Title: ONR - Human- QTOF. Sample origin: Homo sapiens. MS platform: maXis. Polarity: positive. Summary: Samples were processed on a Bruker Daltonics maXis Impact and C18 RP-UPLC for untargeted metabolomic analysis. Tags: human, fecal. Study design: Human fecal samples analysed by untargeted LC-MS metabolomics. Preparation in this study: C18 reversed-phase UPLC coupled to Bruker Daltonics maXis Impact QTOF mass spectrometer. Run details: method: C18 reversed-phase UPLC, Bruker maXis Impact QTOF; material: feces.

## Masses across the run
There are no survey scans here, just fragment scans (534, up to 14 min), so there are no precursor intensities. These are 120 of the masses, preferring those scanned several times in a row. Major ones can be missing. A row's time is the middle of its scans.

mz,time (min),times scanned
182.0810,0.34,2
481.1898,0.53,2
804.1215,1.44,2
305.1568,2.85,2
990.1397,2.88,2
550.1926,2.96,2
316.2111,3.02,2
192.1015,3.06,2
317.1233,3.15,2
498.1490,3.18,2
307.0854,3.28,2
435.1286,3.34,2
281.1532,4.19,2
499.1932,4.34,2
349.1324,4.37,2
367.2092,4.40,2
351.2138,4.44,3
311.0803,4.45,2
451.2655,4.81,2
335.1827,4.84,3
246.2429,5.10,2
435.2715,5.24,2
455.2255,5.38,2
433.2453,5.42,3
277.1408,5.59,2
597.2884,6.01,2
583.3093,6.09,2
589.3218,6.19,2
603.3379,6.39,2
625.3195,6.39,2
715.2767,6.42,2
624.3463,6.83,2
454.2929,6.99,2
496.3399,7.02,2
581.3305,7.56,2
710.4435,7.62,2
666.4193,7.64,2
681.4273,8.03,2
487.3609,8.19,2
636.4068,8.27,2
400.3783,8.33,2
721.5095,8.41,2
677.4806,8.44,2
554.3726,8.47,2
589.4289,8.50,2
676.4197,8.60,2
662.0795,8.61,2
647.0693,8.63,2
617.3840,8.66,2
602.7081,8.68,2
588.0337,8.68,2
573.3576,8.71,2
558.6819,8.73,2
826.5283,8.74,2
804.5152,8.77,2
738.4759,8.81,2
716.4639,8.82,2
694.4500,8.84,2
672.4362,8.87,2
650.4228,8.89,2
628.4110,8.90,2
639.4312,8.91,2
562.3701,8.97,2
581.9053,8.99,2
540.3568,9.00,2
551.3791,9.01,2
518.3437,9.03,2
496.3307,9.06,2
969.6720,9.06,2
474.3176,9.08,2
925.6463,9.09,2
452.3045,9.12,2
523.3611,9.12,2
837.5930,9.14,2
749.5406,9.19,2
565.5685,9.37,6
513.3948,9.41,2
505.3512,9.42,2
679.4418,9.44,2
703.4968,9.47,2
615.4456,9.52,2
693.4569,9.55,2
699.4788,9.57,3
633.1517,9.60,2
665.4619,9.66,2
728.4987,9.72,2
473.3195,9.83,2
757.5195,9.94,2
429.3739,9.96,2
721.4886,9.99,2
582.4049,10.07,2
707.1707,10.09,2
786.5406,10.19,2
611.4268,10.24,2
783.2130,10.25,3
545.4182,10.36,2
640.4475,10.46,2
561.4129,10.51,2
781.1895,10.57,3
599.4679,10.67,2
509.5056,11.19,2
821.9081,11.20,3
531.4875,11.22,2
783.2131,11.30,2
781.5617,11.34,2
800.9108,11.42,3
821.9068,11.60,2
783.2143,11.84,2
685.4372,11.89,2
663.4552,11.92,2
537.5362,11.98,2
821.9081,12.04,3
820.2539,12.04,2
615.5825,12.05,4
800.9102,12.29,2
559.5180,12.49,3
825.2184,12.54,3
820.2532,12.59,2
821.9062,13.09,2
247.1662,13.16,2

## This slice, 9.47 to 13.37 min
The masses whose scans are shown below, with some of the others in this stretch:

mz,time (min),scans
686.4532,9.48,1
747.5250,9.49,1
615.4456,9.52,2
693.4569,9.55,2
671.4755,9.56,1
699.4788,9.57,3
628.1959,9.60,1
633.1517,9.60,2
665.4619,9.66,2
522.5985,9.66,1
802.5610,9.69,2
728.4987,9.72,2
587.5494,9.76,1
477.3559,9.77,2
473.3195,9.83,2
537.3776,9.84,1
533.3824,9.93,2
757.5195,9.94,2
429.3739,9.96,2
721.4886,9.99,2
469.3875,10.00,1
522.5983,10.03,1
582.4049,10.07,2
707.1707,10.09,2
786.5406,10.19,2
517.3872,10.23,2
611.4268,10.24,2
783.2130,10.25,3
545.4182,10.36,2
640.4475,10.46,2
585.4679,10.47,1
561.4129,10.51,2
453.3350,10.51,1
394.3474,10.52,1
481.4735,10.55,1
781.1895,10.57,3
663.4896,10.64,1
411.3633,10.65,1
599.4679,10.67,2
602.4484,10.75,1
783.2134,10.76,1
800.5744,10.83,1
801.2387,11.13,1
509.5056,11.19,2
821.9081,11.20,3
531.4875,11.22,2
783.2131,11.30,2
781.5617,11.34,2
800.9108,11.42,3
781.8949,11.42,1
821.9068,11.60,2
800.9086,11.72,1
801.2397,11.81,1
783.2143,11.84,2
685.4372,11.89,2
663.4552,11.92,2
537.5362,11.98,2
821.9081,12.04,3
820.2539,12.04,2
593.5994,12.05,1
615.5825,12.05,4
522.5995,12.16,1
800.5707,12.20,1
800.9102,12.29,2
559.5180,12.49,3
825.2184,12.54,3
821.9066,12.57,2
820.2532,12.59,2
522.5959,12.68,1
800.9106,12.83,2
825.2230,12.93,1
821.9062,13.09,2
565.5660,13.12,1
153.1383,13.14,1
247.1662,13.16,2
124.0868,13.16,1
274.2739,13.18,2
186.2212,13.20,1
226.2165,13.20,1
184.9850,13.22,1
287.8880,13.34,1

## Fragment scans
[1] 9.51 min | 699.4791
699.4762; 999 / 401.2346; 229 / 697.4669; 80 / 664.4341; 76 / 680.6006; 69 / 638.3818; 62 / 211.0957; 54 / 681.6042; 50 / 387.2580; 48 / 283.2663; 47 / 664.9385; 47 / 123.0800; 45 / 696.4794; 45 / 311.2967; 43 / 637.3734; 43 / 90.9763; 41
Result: Tentative composition C40H68NaO8+. This scan alone may not settle the call.

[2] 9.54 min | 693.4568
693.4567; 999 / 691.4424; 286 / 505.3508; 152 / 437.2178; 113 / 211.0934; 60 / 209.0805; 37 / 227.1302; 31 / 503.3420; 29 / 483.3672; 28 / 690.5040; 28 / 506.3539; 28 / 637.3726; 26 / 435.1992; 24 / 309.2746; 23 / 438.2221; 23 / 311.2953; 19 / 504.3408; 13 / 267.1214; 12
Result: The ion is C37H66NaO10+. This scan alone may not settle the call. Estimated probability 0.92.

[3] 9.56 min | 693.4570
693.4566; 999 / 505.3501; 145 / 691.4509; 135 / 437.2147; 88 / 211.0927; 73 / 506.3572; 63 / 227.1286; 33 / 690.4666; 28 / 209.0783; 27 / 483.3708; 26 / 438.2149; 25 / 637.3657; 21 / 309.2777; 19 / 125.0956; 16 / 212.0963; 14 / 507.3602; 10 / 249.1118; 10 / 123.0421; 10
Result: Fragment formulas: 483.3708 C28H51O6+, 437.2147 C21H34NaO8+, 227.1286 C12H19O4+, 211.0927 C9H16NaO4+, 209.0783 C9H14NaO4+, 125.0956 C8H13O+. Tentative composition C37H66NaO10+.

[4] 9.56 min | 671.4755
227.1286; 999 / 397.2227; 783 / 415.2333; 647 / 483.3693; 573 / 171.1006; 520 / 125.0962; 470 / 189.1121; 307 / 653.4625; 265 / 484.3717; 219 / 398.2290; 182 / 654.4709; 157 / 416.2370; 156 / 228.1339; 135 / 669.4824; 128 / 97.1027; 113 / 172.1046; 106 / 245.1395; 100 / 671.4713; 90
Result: Losses from the precursor: H2O to 653.4625. Assigned product ions: 397.2227 C21H33O7+, 227.1286 C12H19O4+. Tentative composition C37H67O10+.

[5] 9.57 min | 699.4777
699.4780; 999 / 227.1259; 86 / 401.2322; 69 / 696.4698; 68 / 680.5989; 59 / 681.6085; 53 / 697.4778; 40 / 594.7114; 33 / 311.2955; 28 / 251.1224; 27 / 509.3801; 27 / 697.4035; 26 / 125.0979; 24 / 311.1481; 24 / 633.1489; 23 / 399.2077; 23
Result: Tentative composition C40H68NaO8+. This scan alone may not settle the call.

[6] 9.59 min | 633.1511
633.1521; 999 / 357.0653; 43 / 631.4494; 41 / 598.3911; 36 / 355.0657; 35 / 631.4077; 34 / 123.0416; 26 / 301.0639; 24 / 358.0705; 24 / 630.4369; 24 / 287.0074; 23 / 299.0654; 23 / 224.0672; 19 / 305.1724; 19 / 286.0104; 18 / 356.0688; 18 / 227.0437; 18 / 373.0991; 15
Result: Reads as siloxane background ion. This scan alone may not settle the call. Estimated probability 0.93.

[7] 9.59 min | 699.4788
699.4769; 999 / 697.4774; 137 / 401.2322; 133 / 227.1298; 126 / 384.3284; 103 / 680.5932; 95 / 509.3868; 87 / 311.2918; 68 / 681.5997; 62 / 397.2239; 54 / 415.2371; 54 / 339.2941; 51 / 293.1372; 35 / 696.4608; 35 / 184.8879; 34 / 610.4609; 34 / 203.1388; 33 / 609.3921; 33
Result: Tentative composition C40H68NaO8+. This scan alone may not settle the call.

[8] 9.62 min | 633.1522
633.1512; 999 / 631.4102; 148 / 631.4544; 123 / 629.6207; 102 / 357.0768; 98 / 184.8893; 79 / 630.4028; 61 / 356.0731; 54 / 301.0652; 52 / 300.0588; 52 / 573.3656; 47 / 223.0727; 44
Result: Reads as siloxane background ion. This scan alone may not settle the call. Estimated probability 0.93.

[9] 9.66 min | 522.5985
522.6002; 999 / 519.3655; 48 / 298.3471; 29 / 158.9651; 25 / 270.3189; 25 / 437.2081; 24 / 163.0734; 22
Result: Tentative composition C36H76N+.

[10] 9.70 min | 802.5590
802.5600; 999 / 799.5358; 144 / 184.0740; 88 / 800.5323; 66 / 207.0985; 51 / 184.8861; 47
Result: Tentative composition C43H81NO10P+.

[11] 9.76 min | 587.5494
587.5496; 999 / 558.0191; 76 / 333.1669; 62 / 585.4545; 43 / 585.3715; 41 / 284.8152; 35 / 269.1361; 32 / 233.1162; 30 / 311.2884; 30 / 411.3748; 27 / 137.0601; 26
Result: The ion is C36H72N2NaO2+. Another ion of the same compound would help confirm this.

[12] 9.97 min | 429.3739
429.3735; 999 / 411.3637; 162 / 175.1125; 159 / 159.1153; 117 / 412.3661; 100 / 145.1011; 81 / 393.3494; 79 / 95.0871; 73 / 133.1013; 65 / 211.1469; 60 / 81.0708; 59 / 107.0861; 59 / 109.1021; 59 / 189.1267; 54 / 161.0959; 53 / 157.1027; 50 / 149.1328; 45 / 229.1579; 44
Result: Losses from the precursor: H2O to 411.3637. Ion C29H49O2+, likely [M+H]+ of C29H48O2; structure open. Estimated probability 0.86. Likely class: Steroids and steroid derivatives.
Possible structures for C29H48O2 [M+H]+ (probability): CCC(CCC(C)C1CCC2C3C(=O)C=C4CC(O)CCC4(C)C3CCC12C)C(C)C 0.24 | 6alpha-hydroxystigmast-4-en-3-one, CCC(CCC(C)C1CCC2C3CC(O)C4=CC(=O)CCC4(C)C3CCC12C)C(C)C 0.10 | CCC(CCC(C)C1CCC2C3C(C=O)=C4CC(O)CCC4(C)C3CCC12C)C(C)C 0.05 | something else 0.61

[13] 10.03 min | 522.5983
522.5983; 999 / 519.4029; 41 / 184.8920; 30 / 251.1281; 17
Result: Tentative composition C36H76N+.

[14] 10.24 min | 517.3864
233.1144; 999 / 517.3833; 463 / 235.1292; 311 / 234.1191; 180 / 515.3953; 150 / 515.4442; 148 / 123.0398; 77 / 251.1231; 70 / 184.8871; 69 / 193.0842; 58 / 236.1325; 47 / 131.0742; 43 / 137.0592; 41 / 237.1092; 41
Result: Ion C30H54NaO5+, likely [M+Na]+ of C30H54O5; structure open. This scan alone may not settle the call. Estimated probability 0.82.

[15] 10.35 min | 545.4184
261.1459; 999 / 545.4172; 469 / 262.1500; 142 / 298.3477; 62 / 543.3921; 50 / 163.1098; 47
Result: Ion C32H58NaO5+, likely [M+Na]+ of C32H58O5; structure open. Estimated probability 0.86.
Possible structures for C32H58O5 [M+Na]+ (probability): CCCCCCCCCCCCCCCCCC(=O)OC1CCC(C)C23OC(C)C(CC(O)C12C)C3O (in silico) 0.04 | CCCCCCCCCCCCCCCCCC(=O)OC1CCC(O)C2CC(=O)OC(C)CCCCC12 (in silico) 0.03 | CCCCCCCCCCCCCCCCCOC1OC2OC3(C)CCC4C(C)CCC(C1C)C24OO3 (in silico) 0.03 | something else 0.90

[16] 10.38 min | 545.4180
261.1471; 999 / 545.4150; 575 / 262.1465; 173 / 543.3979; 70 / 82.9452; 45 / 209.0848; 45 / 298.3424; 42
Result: Ion C32H58NaO5+, likely [M+Na]+ of C32H58O5; structure open. Estimated probability 0.87.
Possible structures for C32H58O5 [M+Na]+ (probability): CCCCCCCCCCCCCCCCCC(=O)OC1CCC(C)C23OC(C)C(CC(O)C12C)C3O (in silico) 0.04 | CCCCCCCCCCCCCCCCCC(=O)OC1CCC(O)C2CC(=O)OC(C)CCCCC12 (in silico) 0.03 | CCCCCCCCCCCCCCCCCOC1OC2OC3(C)CCC4C(C)CCC(C1C)C24OO3 (in silico) 0.03 | something else 0.90

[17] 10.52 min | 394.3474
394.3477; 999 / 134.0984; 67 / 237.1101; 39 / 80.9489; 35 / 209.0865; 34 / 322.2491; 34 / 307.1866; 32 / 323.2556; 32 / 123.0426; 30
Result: Tentative composition C28H44N+.

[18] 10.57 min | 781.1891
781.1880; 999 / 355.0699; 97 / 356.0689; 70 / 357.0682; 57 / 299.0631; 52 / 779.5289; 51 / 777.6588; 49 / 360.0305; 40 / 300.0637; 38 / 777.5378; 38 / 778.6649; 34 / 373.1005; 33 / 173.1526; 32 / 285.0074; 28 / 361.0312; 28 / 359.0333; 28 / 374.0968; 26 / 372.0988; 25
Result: Reads as siloxane background ion. This scan alone may not settle the call. Estimated probability 0.93.

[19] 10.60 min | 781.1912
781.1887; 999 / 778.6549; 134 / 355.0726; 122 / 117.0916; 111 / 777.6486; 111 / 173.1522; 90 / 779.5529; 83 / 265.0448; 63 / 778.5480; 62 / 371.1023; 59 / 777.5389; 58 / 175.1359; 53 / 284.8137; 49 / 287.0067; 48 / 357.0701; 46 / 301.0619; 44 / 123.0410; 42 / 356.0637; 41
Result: Reads as siloxane background ion. This scan alone may not settle the call. Estimated probability 0.93.

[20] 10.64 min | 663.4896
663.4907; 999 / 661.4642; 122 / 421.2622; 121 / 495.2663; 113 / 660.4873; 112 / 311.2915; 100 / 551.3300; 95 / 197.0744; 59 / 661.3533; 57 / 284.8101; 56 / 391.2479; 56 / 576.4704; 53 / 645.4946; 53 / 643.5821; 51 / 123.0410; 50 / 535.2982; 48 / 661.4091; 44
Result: Tentative composition C36H68N2NaO7+. This scan alone may not settle the call.

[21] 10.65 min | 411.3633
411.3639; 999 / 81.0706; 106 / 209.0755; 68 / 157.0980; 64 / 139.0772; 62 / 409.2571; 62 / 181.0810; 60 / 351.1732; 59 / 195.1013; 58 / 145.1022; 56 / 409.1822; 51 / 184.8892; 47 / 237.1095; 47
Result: Tentative composition C29H47O+. This scan alone may not settle the call.

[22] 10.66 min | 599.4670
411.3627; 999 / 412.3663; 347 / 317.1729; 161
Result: Ion C38H63O5+, likely [M+H]+ of C38H62O5; structure open. Estimated probability 0.74.
Possible structures for C38H62O5 [M+H]+ (probability): CCC(CCC(C)C1CCC2C3C(=O)C=C4CC(OC(=O)CCCCCCCC(=O)O)CCC4(C)C3CCC12C)C(C)C (in silico) 0.15 | something else 0.85

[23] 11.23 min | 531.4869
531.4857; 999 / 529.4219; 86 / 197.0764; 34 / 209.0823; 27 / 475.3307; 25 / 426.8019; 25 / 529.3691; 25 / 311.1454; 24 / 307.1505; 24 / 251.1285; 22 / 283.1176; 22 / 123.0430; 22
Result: The ion is C32H64N2NaO2+. Another ion of the same compound would help confirm this.

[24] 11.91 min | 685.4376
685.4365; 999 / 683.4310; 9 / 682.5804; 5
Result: The ion is C42H63NaO4P+. Another ion of the same compound would help confirm this.

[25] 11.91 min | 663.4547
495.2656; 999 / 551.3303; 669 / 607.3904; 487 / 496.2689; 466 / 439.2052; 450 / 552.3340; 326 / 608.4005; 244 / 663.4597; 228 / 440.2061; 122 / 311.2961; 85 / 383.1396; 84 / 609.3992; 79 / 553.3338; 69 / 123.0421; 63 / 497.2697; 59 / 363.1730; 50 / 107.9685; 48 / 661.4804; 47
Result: C42H63O4P, seen as [M+H]+. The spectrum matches Tris(2,4-di-tert-butylphenyl)phosphate, CC(C)(C)c1ccc(OP(=O)(Oc2ccc(C(C)(C)C)cc2C(C)(C)C)Oc2ccc(C(C)(C)C)cc2C(C)(C)C)c(C(C)(C)C)c1 (MSI level 2). (Organic acids and derivatives > Organic phosphoric acids and derivatives)

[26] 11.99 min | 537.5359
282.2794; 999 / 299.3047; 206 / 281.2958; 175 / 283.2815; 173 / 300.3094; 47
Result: Assigned ions: 299.3047 C18H39N2O+, 282.2794 C18H36NO+, 281.2958 C18H37N2+. Tentatively N-[2-(hexadecanoylamino)ethyl]hexadecanamide, CCCCCCCCCCCCCCCC(=O)NCCNC(=O)CCCCCCCCCCCCCCC or a related isomer (C34H68N2O2, [M+H]+). Estimated probability 0.68. Likely class: Fatty Acyls.

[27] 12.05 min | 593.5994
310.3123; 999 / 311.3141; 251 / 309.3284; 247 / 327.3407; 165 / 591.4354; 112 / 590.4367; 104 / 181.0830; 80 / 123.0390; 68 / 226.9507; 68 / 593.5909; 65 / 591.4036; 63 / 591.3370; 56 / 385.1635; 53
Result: Tentative composition C38H77N2O2+. The call may need more than this one scan. Estimated probability 0.65.
Possible structures for C38H76N2O2 [M+H]+ (probability): CCCCCCCCCCCCCCCCCC(=O)NCCNC(=O)CCCCCCCCCCCCCCCCC 0.36 | something else 0.64

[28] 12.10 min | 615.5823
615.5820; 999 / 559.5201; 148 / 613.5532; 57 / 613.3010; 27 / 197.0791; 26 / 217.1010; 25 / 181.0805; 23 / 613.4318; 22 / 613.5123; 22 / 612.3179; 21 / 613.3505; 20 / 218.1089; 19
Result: Losses from the precursor: C4H8 to 559.5201. Tentative composition C38H76N2NaO2+. Another ion of the same compound would help confirm this.

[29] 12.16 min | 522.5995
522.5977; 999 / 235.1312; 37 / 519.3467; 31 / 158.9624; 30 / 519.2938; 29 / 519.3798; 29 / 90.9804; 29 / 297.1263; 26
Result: Tentative composition C36H76N+. This scan alone may not settle the call.

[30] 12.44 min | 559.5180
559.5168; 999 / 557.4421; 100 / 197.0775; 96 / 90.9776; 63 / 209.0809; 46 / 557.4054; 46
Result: Reads as inorganic or metal-containing ion. This scan alone may not settle the call. Estimated probability 0.75.

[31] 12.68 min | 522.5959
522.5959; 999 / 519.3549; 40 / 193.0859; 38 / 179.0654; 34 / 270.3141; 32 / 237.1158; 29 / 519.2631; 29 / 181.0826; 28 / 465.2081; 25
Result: Tentative composition C36H76N+.

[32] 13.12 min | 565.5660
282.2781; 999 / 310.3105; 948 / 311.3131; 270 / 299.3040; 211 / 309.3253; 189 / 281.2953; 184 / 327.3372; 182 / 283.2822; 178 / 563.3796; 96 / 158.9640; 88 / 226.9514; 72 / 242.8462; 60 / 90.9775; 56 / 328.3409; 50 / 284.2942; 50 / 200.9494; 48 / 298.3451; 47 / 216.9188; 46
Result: [M+H]+ of C36H72N2O2; probably N-[2-(hexadecanoylamino)ethyl]octadecanamide, CCCCCCCCCCCCCCCCCC(=O)NCCNC(=O)CCCCCCCCCCCCCCC or a near isomer. Estimated probability 0.72.

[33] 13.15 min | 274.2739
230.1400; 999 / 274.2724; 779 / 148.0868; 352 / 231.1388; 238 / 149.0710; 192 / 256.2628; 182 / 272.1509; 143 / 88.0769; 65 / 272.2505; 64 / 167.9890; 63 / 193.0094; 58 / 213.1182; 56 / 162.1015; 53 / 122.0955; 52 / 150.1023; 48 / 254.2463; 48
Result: Losses from the precursor: H2O to 256.2628. The ion is C16H36NO2+. This scan alone may not settle the call. Some main peaks are unassigned, so the spectrum may be mixed.

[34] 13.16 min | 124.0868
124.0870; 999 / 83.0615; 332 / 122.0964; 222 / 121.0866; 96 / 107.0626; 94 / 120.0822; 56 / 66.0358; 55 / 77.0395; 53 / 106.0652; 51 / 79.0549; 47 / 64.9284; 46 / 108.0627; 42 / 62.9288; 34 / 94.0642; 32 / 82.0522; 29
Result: The ion is C6H10N3+.

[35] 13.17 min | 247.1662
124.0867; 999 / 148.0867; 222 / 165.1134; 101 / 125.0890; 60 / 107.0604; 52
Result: Fragments: 165.1134 C8H13N4+, 148.0867 C8H10N3+, 124.0867 C6H10N3+. Tentative composition C12H19N6+. Estimated probability 0.74.

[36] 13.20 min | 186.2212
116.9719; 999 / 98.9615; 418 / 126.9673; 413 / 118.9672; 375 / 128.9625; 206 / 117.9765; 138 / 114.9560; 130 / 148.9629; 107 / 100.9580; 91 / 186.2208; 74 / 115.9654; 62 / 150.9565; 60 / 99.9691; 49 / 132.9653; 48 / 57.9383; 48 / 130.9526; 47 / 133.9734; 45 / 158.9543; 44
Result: Tentative composition C12H28N+. The call may need more than this one scan. Some main peaks are unassigned, so the spectrum may be mixed.

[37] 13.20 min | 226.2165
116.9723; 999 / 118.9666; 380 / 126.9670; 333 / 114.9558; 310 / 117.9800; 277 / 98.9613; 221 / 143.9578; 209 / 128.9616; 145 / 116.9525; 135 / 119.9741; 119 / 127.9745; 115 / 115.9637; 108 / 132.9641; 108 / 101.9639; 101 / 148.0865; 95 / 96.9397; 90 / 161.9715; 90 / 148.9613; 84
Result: Tentative composition C14H28NO+. The call may need more than this one scan. Some main peaks are unassigned, so the spectrum may be mixed.

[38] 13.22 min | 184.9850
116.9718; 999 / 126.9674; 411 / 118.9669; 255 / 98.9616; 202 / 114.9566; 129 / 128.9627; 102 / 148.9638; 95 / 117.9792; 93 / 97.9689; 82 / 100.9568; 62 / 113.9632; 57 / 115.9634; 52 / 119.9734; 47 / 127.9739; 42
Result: Reads as inorganic or metal-containing ion. Estimated probability 0.80.

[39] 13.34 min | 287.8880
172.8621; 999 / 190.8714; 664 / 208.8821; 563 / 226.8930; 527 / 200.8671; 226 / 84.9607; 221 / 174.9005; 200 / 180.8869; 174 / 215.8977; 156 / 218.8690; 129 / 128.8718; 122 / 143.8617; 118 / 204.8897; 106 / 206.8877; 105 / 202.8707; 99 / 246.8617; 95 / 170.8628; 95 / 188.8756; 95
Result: Reads as inorganic or metal-containing ion. Estimated probability 0.80.

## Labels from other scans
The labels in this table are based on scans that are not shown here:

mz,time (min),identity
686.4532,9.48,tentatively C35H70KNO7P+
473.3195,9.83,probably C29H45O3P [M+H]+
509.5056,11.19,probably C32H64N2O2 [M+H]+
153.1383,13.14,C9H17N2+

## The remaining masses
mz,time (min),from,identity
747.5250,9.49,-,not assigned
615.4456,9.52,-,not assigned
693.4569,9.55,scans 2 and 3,probably C37H66NaO10+
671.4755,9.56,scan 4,tentatively C37H67O10+
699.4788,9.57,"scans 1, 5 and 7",tentatively C40H68NaO8+
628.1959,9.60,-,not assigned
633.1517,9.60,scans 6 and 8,probably a siloxane background ion
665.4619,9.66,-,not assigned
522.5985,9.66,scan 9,tentatively C36H76N+
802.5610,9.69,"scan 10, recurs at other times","tentatively C43H81NO10P+ (perhaps background, or a peak's tail)"
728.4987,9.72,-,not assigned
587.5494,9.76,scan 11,probably C36H72N2NaO2+
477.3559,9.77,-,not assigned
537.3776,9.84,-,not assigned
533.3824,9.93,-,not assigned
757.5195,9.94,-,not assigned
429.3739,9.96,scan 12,probably C29H48O2 [M+H]+
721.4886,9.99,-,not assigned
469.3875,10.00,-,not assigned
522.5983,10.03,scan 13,tentatively C36H76N+
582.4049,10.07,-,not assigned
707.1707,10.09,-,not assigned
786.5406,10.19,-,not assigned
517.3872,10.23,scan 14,probably C30H54O5 [M+Na]+
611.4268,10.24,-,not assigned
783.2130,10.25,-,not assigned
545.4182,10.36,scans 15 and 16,probably C32H58O5 [M+Na]+
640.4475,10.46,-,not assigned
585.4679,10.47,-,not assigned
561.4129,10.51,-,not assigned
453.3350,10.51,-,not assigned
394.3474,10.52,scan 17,tentatively C28H44N+
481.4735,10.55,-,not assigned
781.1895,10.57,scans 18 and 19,probably a siloxane background ion
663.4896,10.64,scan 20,tentatively C36H68N2NaO7+
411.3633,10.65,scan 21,tentatively C29H47O+
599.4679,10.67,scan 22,probably C38H62O5 [M+H]+
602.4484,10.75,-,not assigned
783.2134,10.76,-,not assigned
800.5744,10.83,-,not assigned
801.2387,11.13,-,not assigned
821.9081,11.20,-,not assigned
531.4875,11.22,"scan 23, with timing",probably [M+Na]+ of the molecule that gives 509.5056 (C32H64N2O2)
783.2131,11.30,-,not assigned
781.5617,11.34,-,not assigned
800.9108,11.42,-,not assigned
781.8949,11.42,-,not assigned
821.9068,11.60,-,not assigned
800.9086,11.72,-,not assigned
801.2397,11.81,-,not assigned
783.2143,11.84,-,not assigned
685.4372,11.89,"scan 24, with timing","probably [M+Na]+ of the molecule that gives 663.4552 (putatively Tris(2,4-di-tert-butylphenyl)phosphate), usually a lab contaminant"
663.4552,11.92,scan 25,"putatively Tris(2,4-di-tert-butylphenyl)phosphate, C42H63O4P [M+H]+, usually a lab contaminant"
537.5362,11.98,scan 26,"tentatively N-[2-(hexadecanoylamino)ethyl]hexadecanamide or an isomer, C34H68N2O2 [M+H]+, usually a lab contaminant"
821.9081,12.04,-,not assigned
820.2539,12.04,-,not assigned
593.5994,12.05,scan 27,tentatively C38H77N2O2+
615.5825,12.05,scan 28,tentatively C38H76N2NaO2+
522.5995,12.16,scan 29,tentatively C36H76N+
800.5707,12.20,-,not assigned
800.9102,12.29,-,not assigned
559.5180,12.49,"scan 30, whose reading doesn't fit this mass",not assigned
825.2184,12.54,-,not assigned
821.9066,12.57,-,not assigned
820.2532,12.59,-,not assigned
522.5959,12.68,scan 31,tentatively C36H76N+
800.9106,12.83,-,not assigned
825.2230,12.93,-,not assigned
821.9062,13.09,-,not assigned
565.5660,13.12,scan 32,"likely N-[2-(hexadecanoylamino)ethyl]octadecanamide or an isomer, C36H72N2O2 [M+H]+, usually a lab contaminant"
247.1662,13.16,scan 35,tentatively C12H19N6+
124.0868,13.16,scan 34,probably C6H10N3+
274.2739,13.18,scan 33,probably C16H36NO2+ (the spectrum may be mixed)
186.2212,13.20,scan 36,tentatively C12H28N+ (the spectrum may be mixed)
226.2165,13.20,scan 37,tentatively C14H28NO+ (the spectrum may be mixed)
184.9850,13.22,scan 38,probably an inorganic or metal-containing ion
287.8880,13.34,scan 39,probably an inorganic or metal-containing ion

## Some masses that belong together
- At 11.19 min, 2 masses probably come from one molecule, C32H64N2O2: 509.5056 [M+H]+ and 531.4875 [M+Na]+.
- At 11.92 min, 2 masses probably come from one molecule, putatively Tris(2,4-di-tert-butylphenyl)phosphate (C42H63O4P), usually a lab contaminant: 663.4552 [M+H]+ and 685.4372 [M+Na]+.